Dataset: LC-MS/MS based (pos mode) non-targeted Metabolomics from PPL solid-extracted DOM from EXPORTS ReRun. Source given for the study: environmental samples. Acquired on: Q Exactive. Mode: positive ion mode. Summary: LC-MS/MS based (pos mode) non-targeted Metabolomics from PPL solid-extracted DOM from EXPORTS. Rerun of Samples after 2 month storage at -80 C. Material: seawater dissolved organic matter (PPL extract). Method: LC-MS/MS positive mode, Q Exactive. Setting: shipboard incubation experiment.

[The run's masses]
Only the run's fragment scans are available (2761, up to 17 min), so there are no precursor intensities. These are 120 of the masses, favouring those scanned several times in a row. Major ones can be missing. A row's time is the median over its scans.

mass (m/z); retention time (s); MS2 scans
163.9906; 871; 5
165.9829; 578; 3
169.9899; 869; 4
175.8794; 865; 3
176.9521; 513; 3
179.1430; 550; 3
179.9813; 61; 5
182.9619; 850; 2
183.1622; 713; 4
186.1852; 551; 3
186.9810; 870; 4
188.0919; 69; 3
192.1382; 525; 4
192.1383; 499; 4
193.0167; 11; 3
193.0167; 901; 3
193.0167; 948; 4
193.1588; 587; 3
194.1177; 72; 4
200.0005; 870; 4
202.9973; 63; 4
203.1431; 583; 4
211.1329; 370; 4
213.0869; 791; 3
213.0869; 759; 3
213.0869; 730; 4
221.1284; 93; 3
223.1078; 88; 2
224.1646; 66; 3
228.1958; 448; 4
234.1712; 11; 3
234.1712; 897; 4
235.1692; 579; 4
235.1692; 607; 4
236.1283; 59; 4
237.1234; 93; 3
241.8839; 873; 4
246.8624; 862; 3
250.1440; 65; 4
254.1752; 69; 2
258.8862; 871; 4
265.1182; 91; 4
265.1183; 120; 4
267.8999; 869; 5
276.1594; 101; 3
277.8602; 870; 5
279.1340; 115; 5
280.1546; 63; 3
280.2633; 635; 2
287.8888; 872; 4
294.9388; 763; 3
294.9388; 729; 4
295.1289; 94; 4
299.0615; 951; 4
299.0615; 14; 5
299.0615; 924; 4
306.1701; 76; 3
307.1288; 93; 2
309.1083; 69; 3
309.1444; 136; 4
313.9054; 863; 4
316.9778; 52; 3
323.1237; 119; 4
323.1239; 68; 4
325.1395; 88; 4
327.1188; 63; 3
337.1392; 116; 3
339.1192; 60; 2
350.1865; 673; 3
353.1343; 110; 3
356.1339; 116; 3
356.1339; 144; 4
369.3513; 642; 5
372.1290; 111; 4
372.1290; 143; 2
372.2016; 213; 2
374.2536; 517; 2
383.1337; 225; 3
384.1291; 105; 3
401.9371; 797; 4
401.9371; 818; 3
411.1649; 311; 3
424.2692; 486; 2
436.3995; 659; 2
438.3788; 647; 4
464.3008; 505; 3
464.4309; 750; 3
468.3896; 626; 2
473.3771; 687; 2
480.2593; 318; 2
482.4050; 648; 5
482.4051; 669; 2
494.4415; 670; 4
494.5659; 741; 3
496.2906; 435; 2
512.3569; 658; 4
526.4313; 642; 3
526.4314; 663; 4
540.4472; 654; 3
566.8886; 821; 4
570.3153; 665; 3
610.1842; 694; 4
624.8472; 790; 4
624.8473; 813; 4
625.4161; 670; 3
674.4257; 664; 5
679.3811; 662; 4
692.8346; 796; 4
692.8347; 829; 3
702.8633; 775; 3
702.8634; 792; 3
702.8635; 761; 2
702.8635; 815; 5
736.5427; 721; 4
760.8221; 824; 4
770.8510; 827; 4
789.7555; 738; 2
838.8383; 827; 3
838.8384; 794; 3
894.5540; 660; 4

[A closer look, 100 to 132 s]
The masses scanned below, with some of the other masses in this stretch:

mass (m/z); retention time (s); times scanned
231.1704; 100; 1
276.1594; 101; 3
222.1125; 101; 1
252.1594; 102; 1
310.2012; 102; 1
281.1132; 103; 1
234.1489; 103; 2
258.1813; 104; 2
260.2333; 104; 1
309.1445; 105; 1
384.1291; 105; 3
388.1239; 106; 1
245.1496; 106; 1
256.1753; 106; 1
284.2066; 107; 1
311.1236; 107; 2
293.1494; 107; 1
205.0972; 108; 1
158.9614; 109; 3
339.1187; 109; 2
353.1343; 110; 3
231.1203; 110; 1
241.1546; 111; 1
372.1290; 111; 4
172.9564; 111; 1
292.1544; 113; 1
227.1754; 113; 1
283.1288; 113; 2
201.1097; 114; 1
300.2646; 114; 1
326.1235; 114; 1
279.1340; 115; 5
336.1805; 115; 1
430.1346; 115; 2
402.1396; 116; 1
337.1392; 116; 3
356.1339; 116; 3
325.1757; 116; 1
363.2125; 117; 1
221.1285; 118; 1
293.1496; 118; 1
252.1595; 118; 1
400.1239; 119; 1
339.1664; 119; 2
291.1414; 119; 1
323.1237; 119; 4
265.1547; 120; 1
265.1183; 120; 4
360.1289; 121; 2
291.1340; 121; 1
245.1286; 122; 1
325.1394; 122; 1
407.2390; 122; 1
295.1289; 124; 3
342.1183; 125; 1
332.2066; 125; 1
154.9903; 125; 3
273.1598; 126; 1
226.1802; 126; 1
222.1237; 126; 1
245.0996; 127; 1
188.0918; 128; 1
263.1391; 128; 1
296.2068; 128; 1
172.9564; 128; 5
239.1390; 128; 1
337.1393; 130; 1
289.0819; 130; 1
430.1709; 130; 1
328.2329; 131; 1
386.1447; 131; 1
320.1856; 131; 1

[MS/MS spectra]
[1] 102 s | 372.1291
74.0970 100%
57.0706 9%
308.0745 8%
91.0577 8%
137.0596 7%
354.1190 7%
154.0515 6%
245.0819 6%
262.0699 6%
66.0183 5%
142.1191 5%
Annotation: C16H22NO9+; most likely C16H21NO9 as [M+H]+. No structure assigned. This scan alone may not settle the call. (p = 0.77).
Assigned peaks: 57.0706 C4H9+; 74.0970 C4H12N+; 137.0596 C8H9O2+; 245.0819 C14H13O4+; 354.1190 C16H20NO8+ loss of H2O

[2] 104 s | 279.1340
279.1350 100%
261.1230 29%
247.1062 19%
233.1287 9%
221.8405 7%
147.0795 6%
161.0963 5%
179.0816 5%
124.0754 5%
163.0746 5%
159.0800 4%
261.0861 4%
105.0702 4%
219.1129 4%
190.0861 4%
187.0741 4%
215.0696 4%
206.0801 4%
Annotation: Tentative composition C14H19N2O4+.

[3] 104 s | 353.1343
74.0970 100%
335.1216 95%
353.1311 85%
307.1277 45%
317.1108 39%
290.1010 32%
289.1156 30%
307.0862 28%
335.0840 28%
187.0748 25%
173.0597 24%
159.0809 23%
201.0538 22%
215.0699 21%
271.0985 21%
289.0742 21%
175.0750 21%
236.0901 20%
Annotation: Tentative composition C16H21N2O7+. (p = 0.56).
Assigned peaks: 74.0970 C4H12N+; 159.0809 C11H11O+; 173.0597 C11H9O2+; 175.0750 C11H11O2+; 215.0699 C13H11O3+; 289.1156 C12H19NO7+•; 353.1311 precursor

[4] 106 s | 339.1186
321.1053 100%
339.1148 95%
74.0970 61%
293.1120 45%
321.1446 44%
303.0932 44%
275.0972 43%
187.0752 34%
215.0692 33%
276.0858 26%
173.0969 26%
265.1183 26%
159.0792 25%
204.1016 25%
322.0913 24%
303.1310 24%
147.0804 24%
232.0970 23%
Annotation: Tentative composition C15H19N2O7+.

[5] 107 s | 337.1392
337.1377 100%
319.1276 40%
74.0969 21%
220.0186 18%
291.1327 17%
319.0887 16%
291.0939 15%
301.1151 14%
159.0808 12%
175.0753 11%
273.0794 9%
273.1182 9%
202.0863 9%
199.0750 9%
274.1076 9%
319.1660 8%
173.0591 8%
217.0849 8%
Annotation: Low-mass fragments fit 74.0969 C4H12N+. No confident formula. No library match.

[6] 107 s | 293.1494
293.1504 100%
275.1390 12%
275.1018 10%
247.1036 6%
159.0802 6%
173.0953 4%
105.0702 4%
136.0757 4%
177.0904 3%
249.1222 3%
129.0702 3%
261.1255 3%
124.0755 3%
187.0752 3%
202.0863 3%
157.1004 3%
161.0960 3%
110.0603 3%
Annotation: Tentative composition C15H21N2O4+. (p = 0.63).
Assigned peaks: 105.0702 C8H9+; 110.0603 C6H8NO+; 124.0755 C7H10NO+; 129.0702 C10H9+; 136.0757 C8H10NO+; 159.0802 C11H11O+; 161.0960 C11H13O+; 187.0752 C12H11O2+; 202.0863 C12H12NO2+ loss of C3H9NO2; 275.1390 C15H19N2O3+ loss of H2O; 293.1504 precursor

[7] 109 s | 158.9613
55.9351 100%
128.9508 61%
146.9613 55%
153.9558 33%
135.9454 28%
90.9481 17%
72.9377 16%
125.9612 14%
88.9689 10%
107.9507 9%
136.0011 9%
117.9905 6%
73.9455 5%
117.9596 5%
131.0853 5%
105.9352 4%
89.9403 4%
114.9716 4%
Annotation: Likely salt cluster ion. (p = 0.80)

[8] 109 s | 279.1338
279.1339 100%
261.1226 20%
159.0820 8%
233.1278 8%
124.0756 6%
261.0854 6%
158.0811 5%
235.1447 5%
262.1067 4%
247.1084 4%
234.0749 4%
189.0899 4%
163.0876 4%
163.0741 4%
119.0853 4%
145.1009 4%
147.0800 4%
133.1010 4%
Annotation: Tentative composition C14H19N2O4+. (p = 0.80).
Assigned peaks: 119.0853 C9H11+; 124.0756 C7H10NO+; 133.1010 C10H13+; 145.1009 C11H13+; 147.0800 C10H11O+; 158.0811 C7H12NO3+; 163.0876 C9H11N2O+; 235.1447 C13H19N2O2+ loss of CO2; 247.1084 C13H15N2O3+ loss of CH4O; 279.1339 precursor

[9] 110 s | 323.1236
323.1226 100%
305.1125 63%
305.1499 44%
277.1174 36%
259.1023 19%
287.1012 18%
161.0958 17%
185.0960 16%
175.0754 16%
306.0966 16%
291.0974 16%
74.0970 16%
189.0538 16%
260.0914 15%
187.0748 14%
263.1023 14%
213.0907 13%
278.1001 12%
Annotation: Precursor loses CH4O to 291.0974, C2H4O2 to 263.1023. Low-mass fragments fit 74.0970 C4H12N+. No confident formula. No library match.

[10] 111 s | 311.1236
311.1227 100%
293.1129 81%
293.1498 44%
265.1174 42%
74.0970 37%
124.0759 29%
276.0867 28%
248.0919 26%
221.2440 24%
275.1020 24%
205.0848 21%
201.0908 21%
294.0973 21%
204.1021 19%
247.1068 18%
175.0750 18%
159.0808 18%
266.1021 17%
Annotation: Precursor loses NH3 to 294.0973, H2O to 293.1129, H2O + NH3 to 276.0867, CH3NO to 266.1021. Low-mass fragments fit 124.0759 C7H10NO+, 74.0970 C4H12N+. No confident formula. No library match.

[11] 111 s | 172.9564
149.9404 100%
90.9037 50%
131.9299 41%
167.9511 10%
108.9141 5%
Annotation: Likely inorganic or metal-containing ion. (p = 0.80)

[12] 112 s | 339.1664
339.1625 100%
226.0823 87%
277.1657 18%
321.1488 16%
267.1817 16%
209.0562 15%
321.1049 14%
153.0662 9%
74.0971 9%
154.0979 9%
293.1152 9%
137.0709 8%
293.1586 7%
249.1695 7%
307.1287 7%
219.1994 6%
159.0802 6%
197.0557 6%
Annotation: Candidate ion formulas, none certain: C15H23N4O5+ 0.69. If right, neutral C15H22N4O5, [M+H]+. Assuming C15H23N4O5+: assigned ions: 277.1657 C14H21N4O2+, 267.1817 C13H23N4O2+, 226.0823 C9H12N3O4+, 209.0562 C9H9N2O4+, 197.0557 C8H9N2O4+, 159.0802 C11H11O+, 154.0979 C7H12N3O+, 153.0662 C7H9N2O2+, 137.0709 C7H9N2O+, 74.0971 C4H12N+. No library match.

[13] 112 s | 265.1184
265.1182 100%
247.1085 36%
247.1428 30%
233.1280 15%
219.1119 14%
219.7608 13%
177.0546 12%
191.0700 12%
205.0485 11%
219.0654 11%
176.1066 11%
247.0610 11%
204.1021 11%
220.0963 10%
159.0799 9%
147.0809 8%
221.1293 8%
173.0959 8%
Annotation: C13H17N2O4+; most likely C13H16N2O4 as [M+H]+. No structure assigned. (p = 0.83).
Assigned peaks: 147.0809 C10H11O+; 159.0799 C11H11O+; 173.0959 C12H13O+ loss of CH4N2O3; 176.1066 C11H14NO+ loss of C2H3NO3; 177.0546 C10H9O3+ loss of C3H8N2O; 191.0700 C11H11O3+ loss of C2H6N2O; 204.1021 C12H14NO2+ loss of CH3NO2; 219.0654 C12H11O4+ loss of CH6N2; 221.1293 C12H17N2O2+ loss of CO2; 247.1085 C13H15N2O3+ loss of H2O; 265.1182 precursor
Possible structures for C13H16N2O4 [M+H]+ (probability): COc1ccc(C2=NNC(=O)CC2CO)cc1OC (0.10); something else (0.90)

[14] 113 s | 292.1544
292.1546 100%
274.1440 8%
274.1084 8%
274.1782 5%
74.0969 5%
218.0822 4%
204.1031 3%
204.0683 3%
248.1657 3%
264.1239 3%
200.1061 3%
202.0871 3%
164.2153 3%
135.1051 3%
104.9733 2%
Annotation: C16H22NO4+; most likely C16H21NO4 as [M+H]+. No structure assigned. (p = 0.72).
Assigned peaks: 74.0969 C4H12N+; 135.1051 C9H13N+•; 202.0871 C12H12NO2+ loss of C4H10O2; 204.1031 C12H14NO2+ loss of C4H8O2; 218.0822 C12H12NO3+ loss of C4H10O; 248.1657 C15H22NO2+ loss of CO2; 264.1239 C14H18NO4+ loss of C2H4; 274.1440 C16H20NO3+ loss of H2O; 292.1546 precursor
Possible structures for C16H21NO4 [M+H]+ (probability): Edulinine, COc1c(CC(O)C(C)(C)O)c(=O)n(C)c2ccccc12 (0.25); Cc1cc(C(=O)O)cc2c(CCCO)c(C)n(CCO)c12 (0.04); something else (0.71)

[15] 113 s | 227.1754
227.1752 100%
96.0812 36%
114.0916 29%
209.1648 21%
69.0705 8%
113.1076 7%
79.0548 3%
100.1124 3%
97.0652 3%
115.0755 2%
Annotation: The ion is C12H23N2O2+. (p = 0.99).
Assigned peaks: 69.0705 C5H9+; 79.0548 C6H7+; 96.0812 C6H10N+; 97.0652 C6H9O+; 100.1124 C6H14N+; 113.1076 C6H13N2+; 114.0916 C6H12NO+; 115.0755 C6H11O2+; 209.1648 C12H21N2O+ loss of H2O; 227.1752 precursor

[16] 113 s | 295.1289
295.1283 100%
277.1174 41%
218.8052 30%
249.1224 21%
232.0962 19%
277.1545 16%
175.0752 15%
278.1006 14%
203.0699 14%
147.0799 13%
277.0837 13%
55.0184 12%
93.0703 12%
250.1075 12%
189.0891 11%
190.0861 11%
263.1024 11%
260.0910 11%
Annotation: Tentative composition C14H19N2O5+.

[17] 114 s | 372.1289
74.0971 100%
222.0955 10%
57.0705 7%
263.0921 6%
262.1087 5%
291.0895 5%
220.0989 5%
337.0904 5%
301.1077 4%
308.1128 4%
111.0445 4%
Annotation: C16H22NO9+; most likely C16H21NO9 as [M+H]+. No structure assigned. This scan alone may not settle the call. (p = 0.77).
Assigned peaks: 57.0705 C4H9+; 74.0971 C4H12N+; 111.0445 C6H7O2+; 262.1087 C14H16NO4+; 263.0921 C14H15O5+; 308.1128 C15H18NO6+ loss of CH2O2 + H2O

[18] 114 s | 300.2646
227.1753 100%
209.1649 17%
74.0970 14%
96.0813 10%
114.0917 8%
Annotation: Tentative composition C16H34N3O2+. (p = 0.67).
Assigned peaks: 74.0970 C4H12N+; 96.0813 C6H10N+; 114.0917 C6H12NO+; 227.1753 C12H23N2O2+ loss of C4H11N

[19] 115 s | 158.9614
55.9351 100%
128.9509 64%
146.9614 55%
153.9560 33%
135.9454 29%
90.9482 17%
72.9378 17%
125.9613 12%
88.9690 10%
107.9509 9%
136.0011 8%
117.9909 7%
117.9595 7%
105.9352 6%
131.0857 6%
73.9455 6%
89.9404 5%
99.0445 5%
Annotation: Likely salt cluster ion. (p = 0.80)

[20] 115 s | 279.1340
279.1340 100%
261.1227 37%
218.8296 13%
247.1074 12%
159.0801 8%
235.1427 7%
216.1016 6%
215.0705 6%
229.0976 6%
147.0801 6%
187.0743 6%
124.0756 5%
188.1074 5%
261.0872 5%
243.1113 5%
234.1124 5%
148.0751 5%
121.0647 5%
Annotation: The ion is C14H19N2O4+. (p = 0.95).
Assigned peaks: 121.0647 C8H9O+; 124.0756 C7H10NO+; 147.0801 C10H11O+; 148.0751 C9H10NO+; 159.0801 C11H11O+; 188.1074 C12H14NO+ loss of C2H5NO3; 215.0705 C13H11O3+; 216.1016 C13H14NO2+ loss of CH5NO2; 229.0976 C13H13N2O2+; 234.1124 C13H16NO3+ loss of CH3NO; 247.1074 C13H15N2O3+ loss of CH4O; 279.1340 precursor

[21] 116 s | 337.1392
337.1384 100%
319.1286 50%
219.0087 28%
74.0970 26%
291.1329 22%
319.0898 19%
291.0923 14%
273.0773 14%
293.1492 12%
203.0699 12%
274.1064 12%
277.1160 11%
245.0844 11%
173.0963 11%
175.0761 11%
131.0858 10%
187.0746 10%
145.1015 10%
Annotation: Tentative composition C16H21N2O6+. (p = 0.60).
Assigned peaks: 74.0970 C4H12N+; 131.0858 C10H11+; 145.1015 C11H13+; 173.0963 C12H13O+; 175.0761 C11H11O2+; 203.0699 C12H11O3+; 273.0773 C15H13O5+; 319.1286 C16H19N2O5+ loss of H2O; 337.1384 precursor

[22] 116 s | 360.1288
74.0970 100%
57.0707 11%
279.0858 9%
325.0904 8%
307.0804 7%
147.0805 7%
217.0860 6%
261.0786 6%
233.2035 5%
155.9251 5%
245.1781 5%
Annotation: Tentative composition C15H22NO9+. (p = 0.80).
Assigned peaks: 57.0707 C4H9+; 147.0805 C10H11O+; 217.0860 C13H13O3+

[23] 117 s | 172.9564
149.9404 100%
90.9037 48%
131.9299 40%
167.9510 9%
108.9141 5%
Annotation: Likely inorganic or metal-containing ion. (p = 0.80)

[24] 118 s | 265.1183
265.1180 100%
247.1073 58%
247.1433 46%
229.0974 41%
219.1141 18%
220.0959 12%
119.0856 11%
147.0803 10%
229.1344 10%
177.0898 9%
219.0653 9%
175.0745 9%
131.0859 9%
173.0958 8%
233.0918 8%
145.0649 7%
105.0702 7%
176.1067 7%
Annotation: The ion is C13H17N2O4+. (p = 0.99).
Assigned peaks: 105.0702 C8H9+; 119.0856 C9H11+; 131.0859 C10H11+; 145.0649 C10H9O+; 147.0803 C10H11O+; 173.0958 C12H13O+ loss of CH4N2O3; 176.1067 C11H14NO+ loss of C2H3NO3; 219.0653 C12H11O4+ loss of CH6N2; 219.1141 C12H15N2O2+ loss of CH2O2; 229.0974 C13H13N2O2+ loss of 2 H2O; 233.0918 C12H13N2O3+ loss of CH4O; 265.1180 precursor

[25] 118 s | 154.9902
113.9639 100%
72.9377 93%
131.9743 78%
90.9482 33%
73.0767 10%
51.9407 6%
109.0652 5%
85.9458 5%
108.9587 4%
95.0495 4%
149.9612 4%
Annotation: Likely inorganic or metal-containing ion. (p = 0.80)

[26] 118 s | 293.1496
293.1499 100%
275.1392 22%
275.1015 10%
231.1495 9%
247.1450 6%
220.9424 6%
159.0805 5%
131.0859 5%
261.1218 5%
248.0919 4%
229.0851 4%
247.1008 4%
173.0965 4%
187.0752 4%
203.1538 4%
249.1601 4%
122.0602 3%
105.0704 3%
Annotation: Tentative composition C15H21N2O4+. (p = 0.79).
Assigned peaks: 105.0704 C8H9+; 122.0602 C7H8NO+; 131.0859 C10H11+; 159.0805 C11H11O+; 173.0965 C12H13O+; 187.0752 C12H11O2+; 231.1495 C14H19N2O+ loss of CH2O3; 247.1450 C14H19N2O2+ loss of CH2O2; 248.0919 C13H14NO4+ loss of C2H7N; 249.1601 C14H21N2O2+ loss of CO2; 275.1392 C15H19N2O3+ loss of H2O; 293.1499 precursor

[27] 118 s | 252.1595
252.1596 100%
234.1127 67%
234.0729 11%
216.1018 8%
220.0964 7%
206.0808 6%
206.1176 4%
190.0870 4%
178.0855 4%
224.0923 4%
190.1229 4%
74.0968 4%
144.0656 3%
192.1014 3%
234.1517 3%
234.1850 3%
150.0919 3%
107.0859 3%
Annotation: Tentative composition C14H22NO3+. This scan alone may not settle the call.

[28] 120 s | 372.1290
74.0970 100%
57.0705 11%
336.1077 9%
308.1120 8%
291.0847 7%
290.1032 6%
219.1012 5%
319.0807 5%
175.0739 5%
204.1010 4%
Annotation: Tentative composition C16H22NO9+. This scan alone may not settle the call. (p = 0.90).
Assigned peaks: 57.0705 C4H9+; 219.1012 C13H15O3+; 290.1032 C15H16NO5+; 336.1077 C16H18NO7+ loss of 2 H2O

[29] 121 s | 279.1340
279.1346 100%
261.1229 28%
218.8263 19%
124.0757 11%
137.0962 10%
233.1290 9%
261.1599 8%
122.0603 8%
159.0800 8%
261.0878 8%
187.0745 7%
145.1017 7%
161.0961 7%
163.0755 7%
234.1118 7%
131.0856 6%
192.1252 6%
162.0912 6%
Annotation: Tentative composition C14H19N2O4+. (p = 0.60).
Assigned peaks: 122.0603 C7H8NO+; 124.0757 C7H10NO+; 131.0856 C10H11+; 137.0962 C9H13O+; 145.1017 C11H13+; 159.0800 C11H11O+; 161.0961 C11H13O+; 162.0912 C10H12NO+; 163.0755 C10H11O2+; 192.1252 C11H16N2O+•; 233.1290 C13H17N2O2+ loss of CH2O2; 279.1346 precursor

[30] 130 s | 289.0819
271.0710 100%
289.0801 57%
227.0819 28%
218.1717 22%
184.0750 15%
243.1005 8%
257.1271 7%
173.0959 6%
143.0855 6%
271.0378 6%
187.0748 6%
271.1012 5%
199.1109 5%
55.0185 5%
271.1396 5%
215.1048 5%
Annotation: Precursor loses H2O to 271.0710. Candidate ion formulas, none certain: C14H13N2O5+ 0.78. If right, neutral C14H12N2O5, [M+H]+. Assuming C14H13N2O5+: fragments: 271.0710 C14H11N2O4+, 227.0819 C13H11N2O2+, 173.0959 C12H13O+, 143.0855 C11H11+, 55.0185 C3H3O+. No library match.

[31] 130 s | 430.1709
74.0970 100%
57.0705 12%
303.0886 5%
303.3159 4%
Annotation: Low-mass fragments fit 74.0970 C4H12N+, 57.0705 C4H9+. No confident formula. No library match.

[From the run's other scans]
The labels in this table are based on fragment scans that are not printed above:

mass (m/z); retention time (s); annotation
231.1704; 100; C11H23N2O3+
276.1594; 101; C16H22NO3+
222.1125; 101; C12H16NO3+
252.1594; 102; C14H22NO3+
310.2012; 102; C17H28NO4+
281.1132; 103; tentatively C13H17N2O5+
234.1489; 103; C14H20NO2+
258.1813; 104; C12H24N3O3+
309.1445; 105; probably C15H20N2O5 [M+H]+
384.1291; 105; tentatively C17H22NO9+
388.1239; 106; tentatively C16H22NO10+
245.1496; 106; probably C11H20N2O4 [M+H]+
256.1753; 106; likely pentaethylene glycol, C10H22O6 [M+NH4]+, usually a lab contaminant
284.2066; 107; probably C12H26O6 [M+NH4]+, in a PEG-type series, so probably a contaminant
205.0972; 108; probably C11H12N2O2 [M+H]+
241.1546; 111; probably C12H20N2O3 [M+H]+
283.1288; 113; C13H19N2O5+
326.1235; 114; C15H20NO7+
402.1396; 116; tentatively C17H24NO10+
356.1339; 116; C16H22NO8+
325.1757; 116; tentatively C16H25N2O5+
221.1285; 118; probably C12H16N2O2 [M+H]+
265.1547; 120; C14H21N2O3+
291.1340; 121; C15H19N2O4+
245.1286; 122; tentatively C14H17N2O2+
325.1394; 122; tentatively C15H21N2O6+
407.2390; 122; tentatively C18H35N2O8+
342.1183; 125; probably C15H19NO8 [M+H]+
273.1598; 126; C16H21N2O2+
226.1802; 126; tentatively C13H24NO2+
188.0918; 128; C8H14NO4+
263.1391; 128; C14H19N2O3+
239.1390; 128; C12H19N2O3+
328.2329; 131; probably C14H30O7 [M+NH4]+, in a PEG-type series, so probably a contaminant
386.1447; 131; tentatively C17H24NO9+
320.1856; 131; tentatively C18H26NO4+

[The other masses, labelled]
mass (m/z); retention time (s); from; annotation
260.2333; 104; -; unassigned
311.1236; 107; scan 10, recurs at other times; unassigned (perhaps background, or a peak's tail)
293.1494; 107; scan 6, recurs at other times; tentatively C15H21N2O4+ (perhaps background, or a peak's tail)
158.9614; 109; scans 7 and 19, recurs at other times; probably a salt cluster ion (perhaps background, or a peak's tail)
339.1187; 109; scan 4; tentatively C15H19N2O7+
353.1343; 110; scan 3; tentatively C16H21N2O7+
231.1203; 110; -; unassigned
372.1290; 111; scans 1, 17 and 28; probably C16H21NO9 [M+H]+
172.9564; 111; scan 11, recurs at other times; probably an inorganic or metal-containing ion (perhaps background, or a peak's tail)
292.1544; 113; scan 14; probably C16H21NO4 [M+H]+
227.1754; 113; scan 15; C12H23N2O2+
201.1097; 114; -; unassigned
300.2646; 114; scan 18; tentatively C16H34N3O2+
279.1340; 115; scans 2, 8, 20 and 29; tentatively C14H19N2O4+
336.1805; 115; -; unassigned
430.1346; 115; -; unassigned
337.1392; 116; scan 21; tentatively C16H21N2O6+
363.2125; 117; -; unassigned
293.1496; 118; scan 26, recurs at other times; tentatively C15H21N2O4+ (perhaps background, or a peak's tail)
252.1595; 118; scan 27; tentatively C14H22NO3+
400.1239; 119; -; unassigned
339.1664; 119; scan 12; unassigned
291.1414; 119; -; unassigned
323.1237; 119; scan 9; unassigned
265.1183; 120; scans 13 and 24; probably C13H16N2O4 [M+H]+
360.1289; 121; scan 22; tentatively C15H22NO9+
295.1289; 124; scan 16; tentatively C14H19N2O5+
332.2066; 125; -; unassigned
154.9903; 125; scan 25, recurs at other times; probably an inorganic or metal-containing ion (perhaps background, or a peak's tail)
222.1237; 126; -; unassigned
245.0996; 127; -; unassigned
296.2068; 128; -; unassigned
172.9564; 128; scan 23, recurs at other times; probably an inorganic or metal-containing ion (perhaps background, or a peak's tail)
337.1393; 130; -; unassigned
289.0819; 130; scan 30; unassigned
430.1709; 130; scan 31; unassigned